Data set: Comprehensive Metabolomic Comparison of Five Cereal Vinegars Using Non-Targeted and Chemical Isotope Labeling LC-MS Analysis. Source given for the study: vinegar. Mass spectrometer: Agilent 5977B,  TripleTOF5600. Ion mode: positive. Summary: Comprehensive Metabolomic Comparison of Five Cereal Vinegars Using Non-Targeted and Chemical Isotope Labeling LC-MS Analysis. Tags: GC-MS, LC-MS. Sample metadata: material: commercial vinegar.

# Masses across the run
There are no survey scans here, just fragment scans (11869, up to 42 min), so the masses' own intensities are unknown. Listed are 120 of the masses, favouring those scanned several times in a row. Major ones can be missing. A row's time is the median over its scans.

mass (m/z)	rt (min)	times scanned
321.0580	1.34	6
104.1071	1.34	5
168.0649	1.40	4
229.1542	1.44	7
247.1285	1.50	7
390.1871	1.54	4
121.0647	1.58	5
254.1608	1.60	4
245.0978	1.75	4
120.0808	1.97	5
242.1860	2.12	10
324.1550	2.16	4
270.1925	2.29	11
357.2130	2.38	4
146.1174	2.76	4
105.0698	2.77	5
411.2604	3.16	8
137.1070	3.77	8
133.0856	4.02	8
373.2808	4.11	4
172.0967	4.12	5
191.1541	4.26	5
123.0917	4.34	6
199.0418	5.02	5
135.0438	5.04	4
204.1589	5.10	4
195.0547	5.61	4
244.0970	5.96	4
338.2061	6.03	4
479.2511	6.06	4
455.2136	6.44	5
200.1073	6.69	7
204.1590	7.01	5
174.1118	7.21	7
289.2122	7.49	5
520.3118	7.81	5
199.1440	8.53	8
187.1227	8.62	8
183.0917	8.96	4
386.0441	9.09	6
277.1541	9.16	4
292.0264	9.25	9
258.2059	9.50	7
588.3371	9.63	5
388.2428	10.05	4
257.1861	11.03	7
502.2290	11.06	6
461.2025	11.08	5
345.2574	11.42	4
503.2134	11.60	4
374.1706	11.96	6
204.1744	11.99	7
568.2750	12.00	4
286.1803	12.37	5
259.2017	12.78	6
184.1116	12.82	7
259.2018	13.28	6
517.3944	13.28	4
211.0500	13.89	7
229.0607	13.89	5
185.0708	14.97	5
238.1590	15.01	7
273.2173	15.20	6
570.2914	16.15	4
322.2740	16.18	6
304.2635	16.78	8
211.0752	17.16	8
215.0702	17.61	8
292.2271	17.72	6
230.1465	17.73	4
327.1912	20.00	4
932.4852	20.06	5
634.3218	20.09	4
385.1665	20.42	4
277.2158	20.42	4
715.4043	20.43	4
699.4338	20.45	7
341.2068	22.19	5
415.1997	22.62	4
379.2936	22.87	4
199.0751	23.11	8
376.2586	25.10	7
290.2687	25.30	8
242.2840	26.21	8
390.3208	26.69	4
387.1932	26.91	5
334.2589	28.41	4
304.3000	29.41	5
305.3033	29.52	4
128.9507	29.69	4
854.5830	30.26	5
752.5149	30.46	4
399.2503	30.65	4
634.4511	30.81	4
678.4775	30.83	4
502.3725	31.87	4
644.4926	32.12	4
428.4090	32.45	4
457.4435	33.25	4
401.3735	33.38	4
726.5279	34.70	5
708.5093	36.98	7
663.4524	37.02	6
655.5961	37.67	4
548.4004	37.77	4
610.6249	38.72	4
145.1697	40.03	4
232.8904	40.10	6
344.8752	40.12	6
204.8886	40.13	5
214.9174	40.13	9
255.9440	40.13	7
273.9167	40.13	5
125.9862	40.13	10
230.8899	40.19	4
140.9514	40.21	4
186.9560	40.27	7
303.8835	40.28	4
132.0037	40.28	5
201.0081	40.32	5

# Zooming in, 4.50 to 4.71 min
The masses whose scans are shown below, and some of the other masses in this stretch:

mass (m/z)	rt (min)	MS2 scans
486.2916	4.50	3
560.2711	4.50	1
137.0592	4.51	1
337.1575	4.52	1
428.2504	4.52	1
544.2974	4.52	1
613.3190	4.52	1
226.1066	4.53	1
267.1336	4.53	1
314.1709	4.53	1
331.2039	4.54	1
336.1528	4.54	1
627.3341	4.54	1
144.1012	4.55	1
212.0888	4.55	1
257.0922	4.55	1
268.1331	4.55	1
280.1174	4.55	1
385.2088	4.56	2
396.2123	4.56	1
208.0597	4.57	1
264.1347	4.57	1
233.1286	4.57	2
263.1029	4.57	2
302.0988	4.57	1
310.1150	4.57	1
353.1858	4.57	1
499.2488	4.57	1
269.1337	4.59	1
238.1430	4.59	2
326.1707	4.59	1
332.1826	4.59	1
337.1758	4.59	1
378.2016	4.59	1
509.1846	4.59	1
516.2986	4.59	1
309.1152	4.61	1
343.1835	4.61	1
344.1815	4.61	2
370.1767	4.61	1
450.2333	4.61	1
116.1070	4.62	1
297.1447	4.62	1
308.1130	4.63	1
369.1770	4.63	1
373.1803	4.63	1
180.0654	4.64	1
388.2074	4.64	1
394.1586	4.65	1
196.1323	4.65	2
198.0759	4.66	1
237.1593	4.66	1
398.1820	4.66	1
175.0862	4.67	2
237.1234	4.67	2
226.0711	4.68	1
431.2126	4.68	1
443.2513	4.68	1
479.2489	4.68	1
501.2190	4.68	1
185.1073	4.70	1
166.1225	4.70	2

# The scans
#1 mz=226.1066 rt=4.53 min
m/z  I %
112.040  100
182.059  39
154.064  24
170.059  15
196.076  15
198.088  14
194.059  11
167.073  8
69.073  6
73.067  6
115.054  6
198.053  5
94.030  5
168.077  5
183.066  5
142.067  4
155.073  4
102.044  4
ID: Ion C11H16NO4+, likely [M+H]+ of C11H15NO4; structure open.
Peak assignments:
m/z 94.030 C5H4NO+ loss of C6H12O3
m/z 112.040 C5H6NO2+ loss of C6H10O2
m/z 115.054 C9H7+
m/z 154.064 C11H8N+
m/z 183.066 C9H11O4+ loss of C2H5N

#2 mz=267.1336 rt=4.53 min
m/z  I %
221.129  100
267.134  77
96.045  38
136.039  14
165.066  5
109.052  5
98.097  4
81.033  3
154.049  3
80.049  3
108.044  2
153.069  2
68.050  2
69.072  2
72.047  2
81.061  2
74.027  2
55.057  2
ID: Ion C13H19N2O4+, likely [M+H]+ of C13H18N2O4; structure open. Class: Carboxylic acids and derivatives.
Possible structures for C13H18N2O4 [M+H]+ (probability):
4-methyl-2-[(2-pyridin-3-yloxyacetyl)amino]pentanoic acid, CC(C)CC(NC(=O)COc1cccnc1)C(=O)O: 24%
other: 76%
Peak assignments:
m/z 96.045 C5H6NO+ loss of C8H13NO3
m/z 136.039 C7H6NO2+ loss of C6H13NO2
m/z 165.066 C8H9N2O2+ loss of C5H10O2
m/z 221.129 C12H17N2O2+ loss of CH2O2
m/z 267.134 precursor

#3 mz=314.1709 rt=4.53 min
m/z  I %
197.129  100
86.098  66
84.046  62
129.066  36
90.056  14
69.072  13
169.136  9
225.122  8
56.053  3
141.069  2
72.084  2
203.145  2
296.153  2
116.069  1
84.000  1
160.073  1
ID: Composition C14H24N3O5+; not identified further.
Peak assignments:
m/z 86.098 C5H12N+
m/z 90.056 C3H8NO2+
m/z 129.066 C5H9N2O2+ loss of C9H15NO3
m/z 197.129 C10H17N2O2+ loss of C4H7NO3
m/z 225.122 C11H17N2O3+ loss of C3H7NO2

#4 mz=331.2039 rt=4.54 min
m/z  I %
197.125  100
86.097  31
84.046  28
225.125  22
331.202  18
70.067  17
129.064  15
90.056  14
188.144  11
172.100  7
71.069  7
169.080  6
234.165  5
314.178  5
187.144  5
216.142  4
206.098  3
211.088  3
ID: Small ions: 90.056 C3H8NO2+, 86.097 C5H12N+, 84.046 C4H6NO+. No confident formula. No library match.

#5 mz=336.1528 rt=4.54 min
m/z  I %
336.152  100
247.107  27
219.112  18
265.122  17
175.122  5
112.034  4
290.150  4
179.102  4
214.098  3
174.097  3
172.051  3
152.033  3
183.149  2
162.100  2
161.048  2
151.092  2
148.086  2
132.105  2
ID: Ion C14H23N3NaO5+, likely [M+Na]+ of C14H23N3O5; structure open.
Peak assignments:
m/z 148.086 C6H11N3Na+ loss of C8H12O5
m/z 162.100 C7H13N3Na+ loss of C7H10O5
m/z 172.051 C9H6N3O+
m/z 179.102 C6H15N2O4+ loss of C8H8NNaO
m/z 183.149 C10H19N2O+ loss of C4H4NNaO4
m/z 214.098 C12H12N3O+
m/z 336.152 precursor

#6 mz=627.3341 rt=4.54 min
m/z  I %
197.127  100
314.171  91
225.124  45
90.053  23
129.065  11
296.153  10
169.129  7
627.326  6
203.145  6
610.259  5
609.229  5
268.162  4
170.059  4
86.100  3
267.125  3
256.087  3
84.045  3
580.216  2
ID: Elutes with scan 5, and the two masses fit one molecule, C14H23N3O5, as [M+Na]+ there and [2M+H]+ here. That would make the ion C28H47N6O10+.
Peak assignments:
m/z 129.065 C5H9N2O2+
m/z 203.145 C14H19O+
m/z 225.124 C11H17N2O3+
m/z 314.171 C14H24N3O5+

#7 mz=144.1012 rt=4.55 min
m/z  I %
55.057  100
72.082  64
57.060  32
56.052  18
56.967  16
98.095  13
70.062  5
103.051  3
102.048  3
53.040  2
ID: Composition C7H14NO2+; not identified further. Much of the strong signal is not assigned to this ion.

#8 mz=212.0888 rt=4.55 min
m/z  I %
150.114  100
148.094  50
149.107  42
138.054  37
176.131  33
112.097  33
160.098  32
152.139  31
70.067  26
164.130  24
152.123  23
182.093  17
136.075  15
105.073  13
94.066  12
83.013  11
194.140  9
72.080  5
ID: Best ion formula, uncertain: C8H15NNaO4+. Another ion of the same compound would help confirm this.

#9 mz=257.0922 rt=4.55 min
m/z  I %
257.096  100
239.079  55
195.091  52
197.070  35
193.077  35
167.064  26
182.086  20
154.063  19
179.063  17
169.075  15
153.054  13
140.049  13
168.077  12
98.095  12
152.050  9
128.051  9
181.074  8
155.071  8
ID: Precursor loses C2H4O2 to 197.070, CH2O2 + H2O to 193.077, C5H7NO3 to 128.051. No confident formula. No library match.

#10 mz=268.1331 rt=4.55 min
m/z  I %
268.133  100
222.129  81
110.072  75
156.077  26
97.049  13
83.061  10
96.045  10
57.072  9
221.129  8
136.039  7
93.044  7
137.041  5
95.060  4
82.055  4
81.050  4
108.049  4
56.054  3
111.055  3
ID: Precursor loses CH2O2 to 222.129. Small ions: 95.060 C5H7N2+, 83.061 C4H7N2+. No confident formula. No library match.

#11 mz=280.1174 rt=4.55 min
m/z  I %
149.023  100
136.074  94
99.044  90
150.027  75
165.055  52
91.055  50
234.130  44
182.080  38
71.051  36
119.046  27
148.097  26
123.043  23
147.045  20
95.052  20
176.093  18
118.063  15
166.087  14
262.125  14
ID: Ion C14H18NO5+, likely [M+H]+ of C14H17NO5; structure open. Class: Carboxylic acids and derivatives.
Possible structures for C14H17NO5 [M+H]+ (probability):
CC(=O)CCC(=O)NC(Cc1ccc(O)cc1)C(=O)O (in silico): 10%
other: 90%
Peak assignments:
m/z 91.055 C7H7+ loss of C7H11NO5
m/z 99.044 C5H7O2+ loss of C9H11NO3
m/z 123.043 C7H7O2+ loss of C7H11NO3
m/z 147.045 C9H7O2+ loss of C5H11NO3
m/z 148.097 C6H14NO3+ loss of C8H4O2
m/z 149.023 C8H5O3+ loss of C6H13NO2
m/z 165.055 C9H9O3+ loss of C5H9NO2
m/z 166.087 C9H12NO2+ loss of C5H6O3
m/z 176.093 C7H14NO4+ loss of C7H4O

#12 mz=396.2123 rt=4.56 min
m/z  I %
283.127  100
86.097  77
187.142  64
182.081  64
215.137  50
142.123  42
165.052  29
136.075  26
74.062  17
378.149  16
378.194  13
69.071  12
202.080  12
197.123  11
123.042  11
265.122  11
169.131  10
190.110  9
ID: Tentatively Ile-Thr-Tyr, CCC(C)C(N)C(=O)NC(C(=O)NC(Cc1ccc(O)cc1)C(=O)O)C(C)O or a related isomer (C19H29N3O6, [M+H]+). Class: Polypeptides.
Possible structures for C19H29N3O6 [M+H]+ (probability):
Ile-Thr-Tyr, CCC(C)C(N)C(=O)NC(C(=O)NC(Cc1ccc(O)cc1)C(=O)O)C(C)O: 8%
Leu-Thr-Tyr, CC(C)CC(N)C(=O)NC(C(=O)NC(Cc1ccc(O)cc1)C(=O)O)C(C)O: 6%
other: 86%
Peak assignments:
m/z 69.071 C5H9+
m/z 86.097 C5H12N+
m/z 136.075 C8H10NO+
m/z 142.123 C8H16NO+
m/z 182.081 C9H12NO3+
m/z 215.137 C10H19N2O3+ loss of C9H11NO3
m/z 265.122 C18H17O2+
m/z 283.127 C13H19N2O5+ loss of C6H11NO

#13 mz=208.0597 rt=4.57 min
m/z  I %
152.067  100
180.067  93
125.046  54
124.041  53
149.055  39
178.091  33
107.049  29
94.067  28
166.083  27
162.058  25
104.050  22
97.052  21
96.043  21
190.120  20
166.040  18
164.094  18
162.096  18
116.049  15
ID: Best ion formula, uncertain: C10H10NO4+.

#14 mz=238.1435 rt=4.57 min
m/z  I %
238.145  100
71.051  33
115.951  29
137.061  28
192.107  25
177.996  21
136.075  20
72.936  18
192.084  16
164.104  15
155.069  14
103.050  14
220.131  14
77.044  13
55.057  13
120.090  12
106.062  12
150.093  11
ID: Ion C13H20NO3+, likely [M+H]+ of C13H19NO3; structure open.

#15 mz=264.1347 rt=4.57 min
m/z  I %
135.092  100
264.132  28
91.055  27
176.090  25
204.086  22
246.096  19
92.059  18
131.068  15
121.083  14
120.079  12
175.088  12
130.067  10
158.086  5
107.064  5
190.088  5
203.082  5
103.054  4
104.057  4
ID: Precursor loses C5H7NO3 to 135.092. Formula candidates: C13H18N3O3+ 0.65. Top candidate: [M+H]+ of C13H17N3O3. Assuming C13H18N3O3+: peaks explained: 203.082 C11H11N2O2+, 175.088 C10H11N2O+, 135.092 C8H11N2+, 103.054 C8H7+, 91.055 C7H7+. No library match.

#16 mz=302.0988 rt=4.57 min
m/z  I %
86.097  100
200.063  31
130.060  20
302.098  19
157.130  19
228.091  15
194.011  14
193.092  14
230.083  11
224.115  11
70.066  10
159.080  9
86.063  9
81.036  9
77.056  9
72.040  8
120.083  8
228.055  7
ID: Comes out with scan 11, and together they fit one molecule, C14H17NO5, as [M+H]+ there and [M+Na]+ here. That would make the ion C14H17NNaO5+.

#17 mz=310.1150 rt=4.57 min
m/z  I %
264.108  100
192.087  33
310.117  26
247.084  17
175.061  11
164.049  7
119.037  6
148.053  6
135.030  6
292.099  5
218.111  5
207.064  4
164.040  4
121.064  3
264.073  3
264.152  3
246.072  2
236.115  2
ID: No confident formula. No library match.

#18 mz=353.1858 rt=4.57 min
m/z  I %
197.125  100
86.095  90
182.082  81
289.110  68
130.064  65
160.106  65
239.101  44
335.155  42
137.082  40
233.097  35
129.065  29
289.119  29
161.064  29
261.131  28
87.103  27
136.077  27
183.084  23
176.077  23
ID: Best ion formula, uncertain: C21H25N2O3+.

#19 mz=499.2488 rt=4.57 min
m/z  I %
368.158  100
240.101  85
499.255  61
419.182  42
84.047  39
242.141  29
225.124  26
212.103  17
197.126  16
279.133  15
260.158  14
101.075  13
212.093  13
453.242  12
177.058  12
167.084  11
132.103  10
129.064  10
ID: Precursor loses CH2O2 to 453.242. Small ions: 132.103 C6H14NO2+. No confident formula. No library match.

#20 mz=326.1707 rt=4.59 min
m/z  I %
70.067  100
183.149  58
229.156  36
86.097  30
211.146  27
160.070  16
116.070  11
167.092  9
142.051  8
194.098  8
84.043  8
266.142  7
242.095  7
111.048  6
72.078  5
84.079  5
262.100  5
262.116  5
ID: Small ions: 116.070 C5H10NO2+, 86.097 C5H12N+. No confident formula. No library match.

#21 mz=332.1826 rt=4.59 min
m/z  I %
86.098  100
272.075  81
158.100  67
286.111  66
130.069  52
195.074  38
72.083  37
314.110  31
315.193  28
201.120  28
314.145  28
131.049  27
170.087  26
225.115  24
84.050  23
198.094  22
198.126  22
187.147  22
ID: Best ion formula, uncertain: C19H26NO4+. The call may need more than this one scan. Much of the strong signal is not assigned to this ion.

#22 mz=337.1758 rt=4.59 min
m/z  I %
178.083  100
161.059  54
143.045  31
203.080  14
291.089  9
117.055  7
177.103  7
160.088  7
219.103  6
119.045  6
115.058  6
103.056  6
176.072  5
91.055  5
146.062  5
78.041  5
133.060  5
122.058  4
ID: Ion C17H25N2O5+, likely [M+H]+ of C17H24N2O5; structure open. Class: Carboxylic acids and derivatives.
Possible structures for C17H24N2O5 [M+H]+ (probability):
CCC(C)C(NC(=O)C1Cc2cc(O)c(O)cc2C(C)N1)C(=O)O (in silico): 7%
CC(C)CC(NC(=O)C1Cc2cc(O)c(O)cc2C(C)N1)C(=O)O (in silico): 3%
other: 90%
Peak assignments:
m/z 91.055 C7H7+
m/z 117.055 C5H9O3+
m/z 119.045 C3H7N2O3+
m/z 133.060 C4H9N2O3+
m/z 143.045 C5H7N2O3+ loss of C12H18O2
m/z 161.059 C10H9O2+ loss of C7H16N2O3
m/z 177.103 C10H13N2O+ loss of C7H12O4
m/z 203.080 C11H11N2O2+ loss of C6H14O3
m/z 219.103 C13H15O3+ loss of C4H10N2O2

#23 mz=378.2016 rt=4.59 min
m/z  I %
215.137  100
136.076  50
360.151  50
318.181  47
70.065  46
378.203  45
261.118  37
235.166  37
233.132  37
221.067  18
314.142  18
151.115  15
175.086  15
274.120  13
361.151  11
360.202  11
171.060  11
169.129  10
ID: Composition C19H28N3O5+; not identified further.

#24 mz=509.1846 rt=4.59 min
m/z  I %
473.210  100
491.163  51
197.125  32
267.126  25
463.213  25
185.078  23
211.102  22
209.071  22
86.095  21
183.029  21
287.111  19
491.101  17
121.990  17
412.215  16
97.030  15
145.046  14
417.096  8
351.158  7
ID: Precursor loses HCl to 473.210, C12H20O10 to 185.078. Small ions: 97.030 C5H5O2+. No confident formula. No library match.

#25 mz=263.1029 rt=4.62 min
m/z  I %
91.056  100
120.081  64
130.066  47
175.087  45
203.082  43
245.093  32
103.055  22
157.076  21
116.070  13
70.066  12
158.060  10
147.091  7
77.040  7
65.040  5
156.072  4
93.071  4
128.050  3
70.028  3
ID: Composition C13H15N2O4+; not identified further. Class: Carboxylic acids and derivatives.
Peak assignments:
m/z 70.066 C4H8N+ loss of C9H7NO4
m/z 103.055 C8H7+ loss of C5H8N2O4
m/z 116.070 C5H10NO2+ loss of C8H5NO2
m/z 120.081 C8H10N+ loss of C5H5NO4
m/z 130.066 C9H8N+ loss of C4H7NO4
m/z 147.091 C9H11N2+ loss of C4H4O4
m/z 157.076 C10H9N2+ loss of C3H6O4
m/z 158.060 C10H8NO+ loss of C3H7NO3
m/z 175.087 C10H11N2O+ loss of C3H4O3
m/z 203.082 C11H11N2O2+ loss of C2H4O2
m/z 245.093 C13H13N2O3+ loss of H2O

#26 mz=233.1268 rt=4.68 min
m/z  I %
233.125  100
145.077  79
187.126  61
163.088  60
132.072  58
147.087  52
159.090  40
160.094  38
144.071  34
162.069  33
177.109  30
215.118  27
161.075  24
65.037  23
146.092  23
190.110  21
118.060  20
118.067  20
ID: Best ion formula, uncertain: C11H18N2NaO2+. Another ion of the same compound would help confirm this.

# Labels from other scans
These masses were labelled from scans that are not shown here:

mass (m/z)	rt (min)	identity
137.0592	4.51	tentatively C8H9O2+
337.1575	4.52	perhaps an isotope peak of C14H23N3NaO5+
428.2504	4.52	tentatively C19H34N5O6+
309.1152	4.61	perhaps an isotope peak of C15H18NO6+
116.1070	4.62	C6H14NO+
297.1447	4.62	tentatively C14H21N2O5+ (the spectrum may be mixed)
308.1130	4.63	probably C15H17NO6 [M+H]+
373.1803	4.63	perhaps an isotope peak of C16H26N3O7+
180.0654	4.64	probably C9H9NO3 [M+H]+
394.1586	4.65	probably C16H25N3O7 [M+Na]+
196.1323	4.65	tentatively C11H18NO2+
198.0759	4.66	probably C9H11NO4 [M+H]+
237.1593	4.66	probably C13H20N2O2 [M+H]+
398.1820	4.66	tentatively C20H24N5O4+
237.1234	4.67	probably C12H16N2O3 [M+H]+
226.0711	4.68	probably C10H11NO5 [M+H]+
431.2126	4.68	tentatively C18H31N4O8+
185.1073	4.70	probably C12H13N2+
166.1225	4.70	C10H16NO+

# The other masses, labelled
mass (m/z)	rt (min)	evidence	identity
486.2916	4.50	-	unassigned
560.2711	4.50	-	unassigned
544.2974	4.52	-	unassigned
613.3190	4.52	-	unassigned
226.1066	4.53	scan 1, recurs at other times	probably C11H15NO4 [M+H]+ (perhaps background, or a peak's tail)
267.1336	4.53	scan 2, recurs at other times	probably C13H18N2O4 [M+H]+ (perhaps background, or a peak's tail)
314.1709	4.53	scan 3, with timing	probably [M+H]+ of the molecule that gives 336.1528 (C14H23N3O5)
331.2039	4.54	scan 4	unassigned
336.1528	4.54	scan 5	probably C14H23N3O5 [M+Na]+
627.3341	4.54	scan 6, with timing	probably [2M+H]+ of the molecule that gives 336.1528 (C14H23N3O5)
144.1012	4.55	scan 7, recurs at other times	probably C7H14NO2+ (the spectrum may be mixed) (perhaps background, or a peak's tail)
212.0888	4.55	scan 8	tentatively C8H15NNaO4+
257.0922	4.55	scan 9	unassigned
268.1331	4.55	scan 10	unassigned
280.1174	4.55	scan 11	probably C14H17NO5 [M+H]+
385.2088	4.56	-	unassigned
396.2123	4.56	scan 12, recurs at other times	tentatively Ile-Thr-Tyr or an isomer, C19H29N3O6 [M+H]+ (perhaps background, or a peak's tail)
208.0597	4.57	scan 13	tentatively C10H10NO4+
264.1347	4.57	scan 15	unassigned
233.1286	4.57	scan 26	tentatively C11H18N2NaO2+
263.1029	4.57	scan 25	C13H15N2O4+
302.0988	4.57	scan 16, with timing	probably [M+Na]+ of the molecule that gives 280.1174 (C14H17NO5)
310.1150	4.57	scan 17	unassigned
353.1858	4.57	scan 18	tentatively C21H25N2O3+
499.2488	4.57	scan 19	unassigned
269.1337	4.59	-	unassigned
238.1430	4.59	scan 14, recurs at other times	probably C13H19NO3 [M+H]+ (perhaps background, or a peak's tail)
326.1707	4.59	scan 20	unassigned
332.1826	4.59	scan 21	tentatively C19H26NO4+ (the spectrum may be mixed)
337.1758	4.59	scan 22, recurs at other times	probably C17H24N2O5 [M+H]+ (perhaps background, or a peak's tail)
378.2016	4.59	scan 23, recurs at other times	probably C19H28N3O5+ (perhaps background, or a peak's tail)
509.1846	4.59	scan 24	unassigned
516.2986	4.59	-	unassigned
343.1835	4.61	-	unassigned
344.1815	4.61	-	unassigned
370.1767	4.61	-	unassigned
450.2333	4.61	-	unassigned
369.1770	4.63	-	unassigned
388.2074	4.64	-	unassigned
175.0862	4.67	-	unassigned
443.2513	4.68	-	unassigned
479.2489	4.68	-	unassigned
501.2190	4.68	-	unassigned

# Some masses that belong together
- At 4.54 min, 3 masses probably come from one molecule, C14H23N3O5: 336.1528 [M+Na]+, 314.1709 [M+H]+ and 627.3341 [2M+H]+.
- At 4.55 min, 2 masses probably come from one molecule, C14H17NO5: 280.1174 [M+H]+ and 302.0988 [M+Na]+.